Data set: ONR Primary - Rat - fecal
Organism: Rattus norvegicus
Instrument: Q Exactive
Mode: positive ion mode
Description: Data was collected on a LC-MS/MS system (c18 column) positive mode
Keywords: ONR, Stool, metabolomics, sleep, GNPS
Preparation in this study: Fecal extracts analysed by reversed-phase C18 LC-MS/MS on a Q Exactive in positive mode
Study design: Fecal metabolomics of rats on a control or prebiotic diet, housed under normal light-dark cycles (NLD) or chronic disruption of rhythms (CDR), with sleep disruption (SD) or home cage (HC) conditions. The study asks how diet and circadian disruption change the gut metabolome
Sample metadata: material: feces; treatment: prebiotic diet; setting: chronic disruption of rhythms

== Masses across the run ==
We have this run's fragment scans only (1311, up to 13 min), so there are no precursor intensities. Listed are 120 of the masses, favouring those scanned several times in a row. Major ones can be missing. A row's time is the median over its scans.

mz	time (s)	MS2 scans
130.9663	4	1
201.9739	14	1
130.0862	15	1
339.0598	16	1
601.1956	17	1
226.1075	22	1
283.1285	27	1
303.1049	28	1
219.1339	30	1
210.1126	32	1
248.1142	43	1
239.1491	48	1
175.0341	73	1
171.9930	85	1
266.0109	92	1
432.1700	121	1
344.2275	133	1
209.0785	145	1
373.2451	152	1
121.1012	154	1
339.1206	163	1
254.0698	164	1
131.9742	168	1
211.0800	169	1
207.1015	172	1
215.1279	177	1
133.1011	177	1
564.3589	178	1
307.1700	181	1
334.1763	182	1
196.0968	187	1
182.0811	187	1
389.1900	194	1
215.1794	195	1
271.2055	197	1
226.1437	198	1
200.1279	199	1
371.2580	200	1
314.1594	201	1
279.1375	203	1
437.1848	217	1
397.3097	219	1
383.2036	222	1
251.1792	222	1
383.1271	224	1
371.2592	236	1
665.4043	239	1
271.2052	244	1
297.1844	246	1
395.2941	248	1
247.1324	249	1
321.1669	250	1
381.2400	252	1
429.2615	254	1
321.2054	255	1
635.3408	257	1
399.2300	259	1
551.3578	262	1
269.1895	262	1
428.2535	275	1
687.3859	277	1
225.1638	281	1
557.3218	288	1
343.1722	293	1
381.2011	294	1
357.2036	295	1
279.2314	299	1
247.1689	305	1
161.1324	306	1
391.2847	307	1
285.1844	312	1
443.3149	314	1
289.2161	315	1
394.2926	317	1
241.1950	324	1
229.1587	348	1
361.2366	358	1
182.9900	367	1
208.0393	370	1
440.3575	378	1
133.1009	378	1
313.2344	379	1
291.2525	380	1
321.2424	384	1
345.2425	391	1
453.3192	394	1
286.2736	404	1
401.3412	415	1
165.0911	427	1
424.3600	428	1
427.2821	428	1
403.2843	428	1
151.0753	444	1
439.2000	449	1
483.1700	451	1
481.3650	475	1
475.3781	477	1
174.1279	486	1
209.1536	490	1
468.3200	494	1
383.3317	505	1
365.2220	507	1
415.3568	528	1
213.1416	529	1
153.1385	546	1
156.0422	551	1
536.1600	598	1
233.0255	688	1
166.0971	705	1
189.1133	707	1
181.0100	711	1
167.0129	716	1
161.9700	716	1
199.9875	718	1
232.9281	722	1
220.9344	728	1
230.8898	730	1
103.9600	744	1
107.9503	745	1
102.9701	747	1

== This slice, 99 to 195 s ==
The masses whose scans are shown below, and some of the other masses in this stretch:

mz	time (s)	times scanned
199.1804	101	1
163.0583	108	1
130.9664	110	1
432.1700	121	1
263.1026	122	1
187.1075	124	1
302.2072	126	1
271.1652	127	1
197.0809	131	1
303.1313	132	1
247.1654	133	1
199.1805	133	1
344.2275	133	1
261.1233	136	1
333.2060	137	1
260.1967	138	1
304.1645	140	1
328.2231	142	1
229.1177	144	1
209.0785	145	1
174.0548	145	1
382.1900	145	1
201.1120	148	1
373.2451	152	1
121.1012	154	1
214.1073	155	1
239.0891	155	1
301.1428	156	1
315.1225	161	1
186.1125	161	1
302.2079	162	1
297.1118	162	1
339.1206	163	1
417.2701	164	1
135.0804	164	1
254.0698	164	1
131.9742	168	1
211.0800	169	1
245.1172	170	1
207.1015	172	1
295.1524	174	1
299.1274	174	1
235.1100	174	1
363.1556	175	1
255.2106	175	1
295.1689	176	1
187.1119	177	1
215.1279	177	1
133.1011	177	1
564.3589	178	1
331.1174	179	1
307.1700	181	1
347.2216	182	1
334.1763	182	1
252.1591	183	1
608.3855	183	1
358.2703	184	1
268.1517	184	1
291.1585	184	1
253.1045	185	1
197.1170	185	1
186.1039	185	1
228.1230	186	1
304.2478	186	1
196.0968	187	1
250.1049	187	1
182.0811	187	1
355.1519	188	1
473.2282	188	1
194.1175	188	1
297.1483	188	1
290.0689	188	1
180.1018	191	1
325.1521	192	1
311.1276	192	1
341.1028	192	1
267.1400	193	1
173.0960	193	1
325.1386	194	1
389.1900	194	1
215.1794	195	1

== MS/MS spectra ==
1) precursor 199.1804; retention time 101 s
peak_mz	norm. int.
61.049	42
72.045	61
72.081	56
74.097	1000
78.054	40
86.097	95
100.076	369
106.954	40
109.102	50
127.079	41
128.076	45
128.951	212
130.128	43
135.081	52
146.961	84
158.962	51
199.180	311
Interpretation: Ion C11H23N2O+, likely [M+H]+ of C11H22N2O; structure open. Class: Organic carbonic acids and derivatives.
Peak assignments:
  199.180 C11H23N2O+ (precursor)
  109.102 C8H13+
  100.076 C5H10NO+
  86.097 C5H12N+
  74.097 C4H12N+
  72.081 C4H10N+
  72.045 C3H6NO+
Possible structures for C11H22N2O [M+H]+ (probability):
  3-cyclohexyl-1,1-diethylurea, CCN(CC)C(=O)NC1CCCCC1, p=18%
  none of these, p=82%

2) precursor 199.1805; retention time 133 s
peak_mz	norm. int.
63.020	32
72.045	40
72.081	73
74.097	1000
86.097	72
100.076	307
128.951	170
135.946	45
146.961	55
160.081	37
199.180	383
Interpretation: Ion C11H23N2O+, likely [M+H]+ of C11H22N2O; structure open. Class: Organic carbonic acids and derivatives.
Peak assignments:
  199.180 C11H23N2O+ (precursor)
  100.076 C5H10NO+
  86.097 C5H12N+
  74.097 C4H12N+
  72.081 C4H10N+
  72.045 C3H6NO+
Possible structures for C11H22N2O [M+H]+ (probability):
  3-cyclohexyl-1,1-diethylurea, CCN(CC)C(=O)NC1CCCCC1, p=18%
  none of these, p=82%

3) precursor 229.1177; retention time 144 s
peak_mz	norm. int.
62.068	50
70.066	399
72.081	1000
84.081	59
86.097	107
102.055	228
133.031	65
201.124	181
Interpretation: Best ion formula, uncertain: C10H17N2O4+.
Peak assignments:
  201.124 C9H17N2O3+
  102.055 C4H8NO2+
  86.097 C5H12N+
  84.081 C5H10N+
  72.081 C4H10N+
  70.066 C4H8N+

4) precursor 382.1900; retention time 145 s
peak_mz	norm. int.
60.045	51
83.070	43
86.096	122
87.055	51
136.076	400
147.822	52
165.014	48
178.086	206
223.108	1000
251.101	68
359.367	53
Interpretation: Small ions: 87.055 C3H7N2O+, 86.096 C5H12N+, 60.045 C2H6NO+.

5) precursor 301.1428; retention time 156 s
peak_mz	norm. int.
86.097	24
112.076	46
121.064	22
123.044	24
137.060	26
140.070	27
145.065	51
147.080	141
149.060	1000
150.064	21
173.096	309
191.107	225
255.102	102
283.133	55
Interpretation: The ion is C18H21O4+.
Peak assignments:
  283.133 C18H19O3+
  255.102 C16H15O3+
  191.107 C12H15O2+
  173.096 C12H13O+
  149.060 C9H9O2+
  147.080 C10H11O+
  145.065 C10H9O+

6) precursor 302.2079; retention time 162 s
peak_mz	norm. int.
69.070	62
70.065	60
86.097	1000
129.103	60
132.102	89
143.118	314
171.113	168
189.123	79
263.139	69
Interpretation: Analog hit: Leucylvaline | CC(C)CC(N)C(=O)NC(C(=O)O)C(C)C | [M+H]+ | delta +71.0371 | +C3H5NO. Ion C14H28N3O4+, neutral C14H27N3O4. Treat the relationship as a lead only.
Peak assignments:
  189.123 C8H17N2O3+
  143.118 C7H15N2O+
  132.102 C6H14NO2+
  86.097 C5H12N+
  70.065 C4H8N+
  69.070 C5H9+

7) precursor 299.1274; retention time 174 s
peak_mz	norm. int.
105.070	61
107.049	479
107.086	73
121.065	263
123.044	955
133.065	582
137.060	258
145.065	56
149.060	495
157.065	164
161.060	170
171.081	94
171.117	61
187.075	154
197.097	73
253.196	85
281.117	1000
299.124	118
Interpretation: The ion is C18H19O4+.
Peak assignments:
  281.117 C18H17O3+
  197.097 C14H13O+
  187.075 C12H11O2+
  171.117 C13H15+
  171.081 C12H11O+
  161.060 C10H9O2+
  157.065 C11H9O+
  149.060 C9H9O2+
  145.065 C10H9O+
  137.060 C8H9O2+
  133.065 C9H9O+
  123.044 C7H7O2+
  121.065 C8H9O+
  107.086 C8H11+
  107.049 C7H7O+
  105.070 C8H9+

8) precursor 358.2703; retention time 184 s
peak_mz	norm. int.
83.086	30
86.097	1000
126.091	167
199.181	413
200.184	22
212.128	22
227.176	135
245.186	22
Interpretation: Ion C18H36N3O4+, likely [M+H]+ of C18H35N3O4; structure open.
Peak assignments:
  227.176 C12H23N2O2+
  199.181 C11H23N2O+
  126.091 C7H12NO+
  86.097 C5H12N+
Possible structures for C18H35N3O4 [M+H]+ (probability):
  Leu-leu-leu, CC(C)CC(N)C(=O)NC(CC(C)C)C(=O)NC(CC(C)C)C(=O)O, p=15%
  Ile-Ile-Ile, CCC(C)C(N)C(=O)NC(C(=O)NC(C(=O)O)C(C)CC)C(C)CC, p=4%
  none of these, p=81%

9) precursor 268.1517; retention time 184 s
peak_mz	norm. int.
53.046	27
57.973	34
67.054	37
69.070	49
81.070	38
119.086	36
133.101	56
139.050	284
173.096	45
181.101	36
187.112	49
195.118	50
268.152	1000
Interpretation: The ion is C12H23NNaO4+. This ion alone may not settle the call.

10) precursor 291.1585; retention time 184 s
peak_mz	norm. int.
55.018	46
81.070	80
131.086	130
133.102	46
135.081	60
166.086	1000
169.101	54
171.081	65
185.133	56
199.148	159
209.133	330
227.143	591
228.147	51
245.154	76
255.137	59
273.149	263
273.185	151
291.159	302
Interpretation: Best ion formula, uncertain: C17H23O4+.
Peak assignments:
  291.159 C17H23O4+ (precursor)
  273.149 C17H21O3+
  255.137 C17H19O2+
  245.154 C16H21O2+
  227.143 C16H19O+
  209.133 C16H17+
  199.148 C15H19+
  185.133 C14H17+
  171.081 C12H11O+
  169.101 C13H13+
  135.081 C9H11O+
  133.102 C10H13+
  131.086 C10H11+
  81.070 C6H9+
  55.018 C3H3O+

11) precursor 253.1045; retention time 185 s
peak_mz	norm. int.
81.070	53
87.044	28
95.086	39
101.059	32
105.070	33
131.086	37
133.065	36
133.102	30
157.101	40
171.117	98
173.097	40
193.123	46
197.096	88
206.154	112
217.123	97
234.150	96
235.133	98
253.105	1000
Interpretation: Best ion formula, uncertain: C11H18NaO5+. This ion alone may not settle the call.

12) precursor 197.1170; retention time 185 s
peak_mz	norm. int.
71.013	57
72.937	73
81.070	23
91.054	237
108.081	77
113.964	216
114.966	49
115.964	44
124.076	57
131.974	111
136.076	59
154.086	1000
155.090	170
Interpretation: Best ion formula, uncertain: C11H17O3+. Some main peaks are unassigned, so the spectrum may be mixed.

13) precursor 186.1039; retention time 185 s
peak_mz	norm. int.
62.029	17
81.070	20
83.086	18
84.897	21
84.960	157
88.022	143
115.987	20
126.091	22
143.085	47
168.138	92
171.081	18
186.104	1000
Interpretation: Small ions: 143.085 C11H11+, 83.086 C6H11+, 81.070 C6H9+.

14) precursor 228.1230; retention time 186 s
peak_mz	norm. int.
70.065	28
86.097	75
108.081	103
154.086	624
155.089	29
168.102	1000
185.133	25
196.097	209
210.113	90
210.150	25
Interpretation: Ion C11H18NO4+, likely [M+H]+ of C11H17NO4; structure open.
Peak assignments:
  210.113 C11H16NO3+
  196.097 C10H14NO3+
  168.102 C9H14NO2+
  154.086 C8H12NO2+
  108.081 C7H10N+
  86.097 C5H12N+

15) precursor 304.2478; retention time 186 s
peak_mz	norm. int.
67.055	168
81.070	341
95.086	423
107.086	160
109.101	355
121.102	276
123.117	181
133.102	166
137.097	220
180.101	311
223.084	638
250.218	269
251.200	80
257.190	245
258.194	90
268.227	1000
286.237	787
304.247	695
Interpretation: Best ion formula, uncertain: C16H34NO4+.
Peak assignments:
  304.247 C16H34NO4+ (precursor)
  286.237 C16H32NO3+
  268.227 C16H30NO2+
  251.200 C16H27O2+
  250.218 C16H28NO+
  137.097 C9H13O+
  133.102 C10H13+
  123.117 C9H15+
  121.102 C9H13+
  109.101 C8H13+
  107.086 C8H11+
  95.086 C7H11+
  81.070 C6H9+
  67.055 C5H7+

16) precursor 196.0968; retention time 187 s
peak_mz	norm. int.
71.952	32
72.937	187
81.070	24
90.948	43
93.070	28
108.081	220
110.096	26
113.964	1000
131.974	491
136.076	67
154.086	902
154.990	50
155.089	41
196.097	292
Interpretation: Best ion formula, uncertain: C10H14NO3+. Some main peaks are unassigned, so the spectrum may be mixed.

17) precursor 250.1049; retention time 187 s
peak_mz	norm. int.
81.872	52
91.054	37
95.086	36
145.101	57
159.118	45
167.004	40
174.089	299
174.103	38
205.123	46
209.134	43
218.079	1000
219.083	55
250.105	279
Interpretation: Elutes with scan 14, and the two masses fit one molecule, C11H17NO4, as [M+H]+ there and [M+Na]+ here. The ion is then C11H17NNaO4+.
Peak assignments:
  250.105 C11H17NNaO4+ (precursor)
  218.079 C10H13NNaO3+
  174.089 C9H13NNaO+

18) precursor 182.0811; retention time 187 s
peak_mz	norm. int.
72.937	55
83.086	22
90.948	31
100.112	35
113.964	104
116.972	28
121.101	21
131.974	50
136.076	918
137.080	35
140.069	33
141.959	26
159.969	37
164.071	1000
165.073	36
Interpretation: Ion C9H12NO3+, likely [M+H]+ of C9H11NO3; structure open.
Peak assignments:
  164.071 C9H10NO2+
  136.076 C8H10NO+
Possible structures for C9H11NO3 [M+H]+ (probability):
  Tyrosine, NC(Cc1ccc(O)cc1)C(=O)O, p=13%
  none of these, p=87%

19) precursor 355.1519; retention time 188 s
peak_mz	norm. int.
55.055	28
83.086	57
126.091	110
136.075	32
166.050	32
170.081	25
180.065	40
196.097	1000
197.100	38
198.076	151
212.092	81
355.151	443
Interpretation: Best ion formula, uncertain: C19H24NaO5+. This ion alone may not settle the call. Some main peaks are unassigned, so the spectrum may be mixed.

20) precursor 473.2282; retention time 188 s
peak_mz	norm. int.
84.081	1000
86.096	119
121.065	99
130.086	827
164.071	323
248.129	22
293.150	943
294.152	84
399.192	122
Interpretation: Ranked ion formulas (unconfirmed): C25H33N2O7+, score 0.68. Under C25H33N2O7+: fragment formulas: 399.192 C22H27N2O5+, 293.150 C15H21N2O4+, 164.071 C9H10NO2+, 130.086 C6H12NO2+, 121.065 C8H9O+, 86.096 C5H12N+, 84.081 C5H10N+.

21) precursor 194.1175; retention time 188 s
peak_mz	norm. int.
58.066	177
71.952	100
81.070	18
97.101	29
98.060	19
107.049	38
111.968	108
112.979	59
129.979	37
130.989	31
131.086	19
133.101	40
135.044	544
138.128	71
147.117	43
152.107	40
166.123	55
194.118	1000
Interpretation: Ion C11H16NO2+, likely [M]+ of C11H16NO2; structure open.
Peak assignments:
  194.118 C11H16NO2+ (precursor)
  166.123 C10H16NO+
  152.107 C9H14NO+
  138.128 C9H16N+
  135.044 C8H7O2+
  133.101 C10H13+
  107.049 C7H7O+
  97.101 C7H13+
  58.066 C3H8N+
Possible structures for C11H16NO2 [M]+ (probability):
  (4-carboxyphenyl)methyl-trimethylazanium, C[N+](C)(C)Cc1ccc(C(=O)O)cc1, p=48%
  (3-carboxyphenyl)methyl-trimethylazanium, C[N+](C)(C)Cc1cccc(C(=O)O)c1, p=3%
  none of these, p=49%

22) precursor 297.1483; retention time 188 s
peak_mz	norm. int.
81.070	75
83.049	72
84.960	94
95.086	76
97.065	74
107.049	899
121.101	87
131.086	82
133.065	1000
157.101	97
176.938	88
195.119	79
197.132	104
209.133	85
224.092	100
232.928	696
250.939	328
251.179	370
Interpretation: Ion C19H21O3+, likely [M+H]+ of C19H20O3; structure open.
Peak assignments:
  209.133 C16H17+
  197.132 C15H17+
  157.101 C12H13+
  133.065 C9H9O+
  131.086 C10H11+
  121.101 C9H13+
  107.049 C7H7O+
  97.065 C6H9O+
  95.086 C7H11+
  83.049 C5H7O+
  81.070 C6H9+

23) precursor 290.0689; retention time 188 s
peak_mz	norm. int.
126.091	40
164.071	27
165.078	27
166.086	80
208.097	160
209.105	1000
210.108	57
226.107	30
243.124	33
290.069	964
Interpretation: Ranked ion formulas (unconfirmed): C11H16NO6S+, score 0.73. If right, neutral C11H15NO6S, [M+H]+. Under C11H16NO6S+: fragment formulas: 208.097 C11H14NO3+, 166.086 C9H12NO2+.

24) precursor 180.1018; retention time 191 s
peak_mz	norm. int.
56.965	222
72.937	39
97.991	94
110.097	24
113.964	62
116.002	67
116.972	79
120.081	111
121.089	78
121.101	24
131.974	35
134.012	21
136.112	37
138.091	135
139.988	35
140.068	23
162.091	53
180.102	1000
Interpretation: The ion is C10H14NO2+. A better scan would help confirm this.

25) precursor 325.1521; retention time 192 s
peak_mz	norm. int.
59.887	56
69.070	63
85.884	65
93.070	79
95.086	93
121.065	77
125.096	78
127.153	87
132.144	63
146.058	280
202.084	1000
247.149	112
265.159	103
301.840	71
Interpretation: Best ion formula, uncertain: C17H22N2NaO3+. A better scan would help confirm this.
Peak assignments:
  202.084 C10H13NNaO2+
  146.058 C7H9NNaO+
  125.096 C8H13O+
  121.065 C8H9O+
  95.086 C7H11+
  93.070 C7H9+
  69.070 C5H9+

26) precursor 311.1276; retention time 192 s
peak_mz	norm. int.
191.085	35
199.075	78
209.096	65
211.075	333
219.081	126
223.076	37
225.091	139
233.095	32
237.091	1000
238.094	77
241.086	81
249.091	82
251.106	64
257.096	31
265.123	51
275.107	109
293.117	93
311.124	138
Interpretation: The ion is C19H19O4+.
Peak assignments:
  293.117 C19H17O3+
  275.107 C19H15O2+
  265.123 C18H17O2+
  251.106 C17H15O2+
  249.091 C17H13O2+
  241.086 C15H13O3+
  237.091 C16H13O2+
  225.091 C15H13O2+
  219.081 C16H11O+
  211.075 C14H11O2+
  209.096 C15H13O+
  199.075 C13H11O2+

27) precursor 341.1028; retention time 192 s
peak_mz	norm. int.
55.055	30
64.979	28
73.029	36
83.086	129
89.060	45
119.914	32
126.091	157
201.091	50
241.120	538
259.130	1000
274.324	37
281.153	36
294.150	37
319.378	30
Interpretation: Small ions: 83.086 C6H11+.

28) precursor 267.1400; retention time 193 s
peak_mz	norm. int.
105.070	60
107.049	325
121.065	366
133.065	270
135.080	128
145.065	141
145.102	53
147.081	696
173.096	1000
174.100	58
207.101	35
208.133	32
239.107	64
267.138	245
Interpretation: Small ions: 145.102 C11H13+, 121.065 C8H9O+, 107.049 C7H7O+, 105.070 C8H9+.

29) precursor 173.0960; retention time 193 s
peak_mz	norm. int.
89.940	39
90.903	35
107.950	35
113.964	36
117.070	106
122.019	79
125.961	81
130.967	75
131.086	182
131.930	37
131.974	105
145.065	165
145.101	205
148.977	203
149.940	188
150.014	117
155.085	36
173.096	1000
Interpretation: The ion is C12H13O+. A better scan would help confirm this.

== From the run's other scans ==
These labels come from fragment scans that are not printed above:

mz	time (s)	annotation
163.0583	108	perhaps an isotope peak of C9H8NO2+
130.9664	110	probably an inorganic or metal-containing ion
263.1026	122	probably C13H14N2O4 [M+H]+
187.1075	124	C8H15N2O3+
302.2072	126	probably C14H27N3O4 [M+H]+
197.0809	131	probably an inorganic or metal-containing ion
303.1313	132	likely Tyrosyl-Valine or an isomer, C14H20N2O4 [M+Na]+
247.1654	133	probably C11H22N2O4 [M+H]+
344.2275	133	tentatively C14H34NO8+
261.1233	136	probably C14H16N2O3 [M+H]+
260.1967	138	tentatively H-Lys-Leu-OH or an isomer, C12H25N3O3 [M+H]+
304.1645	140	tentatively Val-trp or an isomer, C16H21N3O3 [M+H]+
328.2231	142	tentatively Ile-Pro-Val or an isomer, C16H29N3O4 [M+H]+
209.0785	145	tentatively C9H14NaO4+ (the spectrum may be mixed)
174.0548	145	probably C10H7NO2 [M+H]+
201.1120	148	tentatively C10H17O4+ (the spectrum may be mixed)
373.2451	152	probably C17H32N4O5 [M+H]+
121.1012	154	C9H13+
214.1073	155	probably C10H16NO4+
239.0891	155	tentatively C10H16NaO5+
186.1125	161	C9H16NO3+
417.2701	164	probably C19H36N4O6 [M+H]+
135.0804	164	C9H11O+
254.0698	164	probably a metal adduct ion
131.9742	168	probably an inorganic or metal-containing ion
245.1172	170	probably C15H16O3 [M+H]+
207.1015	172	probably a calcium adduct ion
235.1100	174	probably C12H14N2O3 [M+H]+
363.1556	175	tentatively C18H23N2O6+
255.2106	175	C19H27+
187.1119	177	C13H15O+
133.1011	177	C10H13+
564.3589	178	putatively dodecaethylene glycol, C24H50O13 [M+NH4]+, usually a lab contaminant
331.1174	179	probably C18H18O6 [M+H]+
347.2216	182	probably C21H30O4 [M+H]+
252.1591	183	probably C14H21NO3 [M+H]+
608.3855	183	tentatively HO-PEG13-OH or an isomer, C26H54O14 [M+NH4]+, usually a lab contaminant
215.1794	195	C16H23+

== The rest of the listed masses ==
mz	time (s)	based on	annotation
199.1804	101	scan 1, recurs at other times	probably C11H22N2O [M+H]+ (perhaps background, or a peak's tail)
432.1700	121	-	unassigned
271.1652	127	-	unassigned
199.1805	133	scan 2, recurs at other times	probably C11H22N2O [M+H]+ (perhaps background, or a peak's tail)
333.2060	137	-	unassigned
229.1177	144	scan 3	tentatively C10H17N2O4+
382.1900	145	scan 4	unassigned
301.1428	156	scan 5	C18H21O4+
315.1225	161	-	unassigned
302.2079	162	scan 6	probably C14H27N3O4 [M+H]+
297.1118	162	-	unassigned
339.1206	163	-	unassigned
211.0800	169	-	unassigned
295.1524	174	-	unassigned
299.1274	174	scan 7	C18H19O4+
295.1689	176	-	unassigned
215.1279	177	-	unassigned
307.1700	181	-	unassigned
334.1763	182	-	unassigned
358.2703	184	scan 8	probably C18H35N3O4 [M+H]+
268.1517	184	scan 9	probably C12H23NNaO4+
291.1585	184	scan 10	tentatively C17H23O4+
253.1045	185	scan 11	tentatively C11H18NaO5+
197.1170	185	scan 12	tentatively C11H17O3+ (the spectrum may be mixed)
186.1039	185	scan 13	unassigned
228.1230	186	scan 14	probably C11H17NO4 [M+H]+
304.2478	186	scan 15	tentatively C16H34NO4+
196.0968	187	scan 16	tentatively C10H14NO3+ (the spectrum may be mixed)
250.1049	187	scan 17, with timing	probably [M+Na]+ of the molecule that gives 228.1230 (C11H17NO4)
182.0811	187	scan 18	probably C9H11NO3 [M+H]+
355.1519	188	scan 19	tentatively C19H24NaO5+ (the spectrum may be mixed)
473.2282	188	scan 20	unassigned
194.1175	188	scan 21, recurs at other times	probably C11H16NO2 [M]+ (perhaps background, or a peak's tail)
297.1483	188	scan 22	probably C19H20O3 [M+H]+
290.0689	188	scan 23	unassigned
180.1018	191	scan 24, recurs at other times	probably C10H14NO2+ (perhaps background, or a peak's tail)
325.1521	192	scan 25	tentatively C17H22N2NaO3+
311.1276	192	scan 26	C19H19O4+
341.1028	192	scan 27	unassigned
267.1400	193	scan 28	unassigned
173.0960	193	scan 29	probably C12H13O+
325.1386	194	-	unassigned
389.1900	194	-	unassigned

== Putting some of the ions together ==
- At 186 s, 2 masses probably come from one molecule, C11H17NO4: 228.1230 [M+H]+ and 250.1049 [M+Na]+.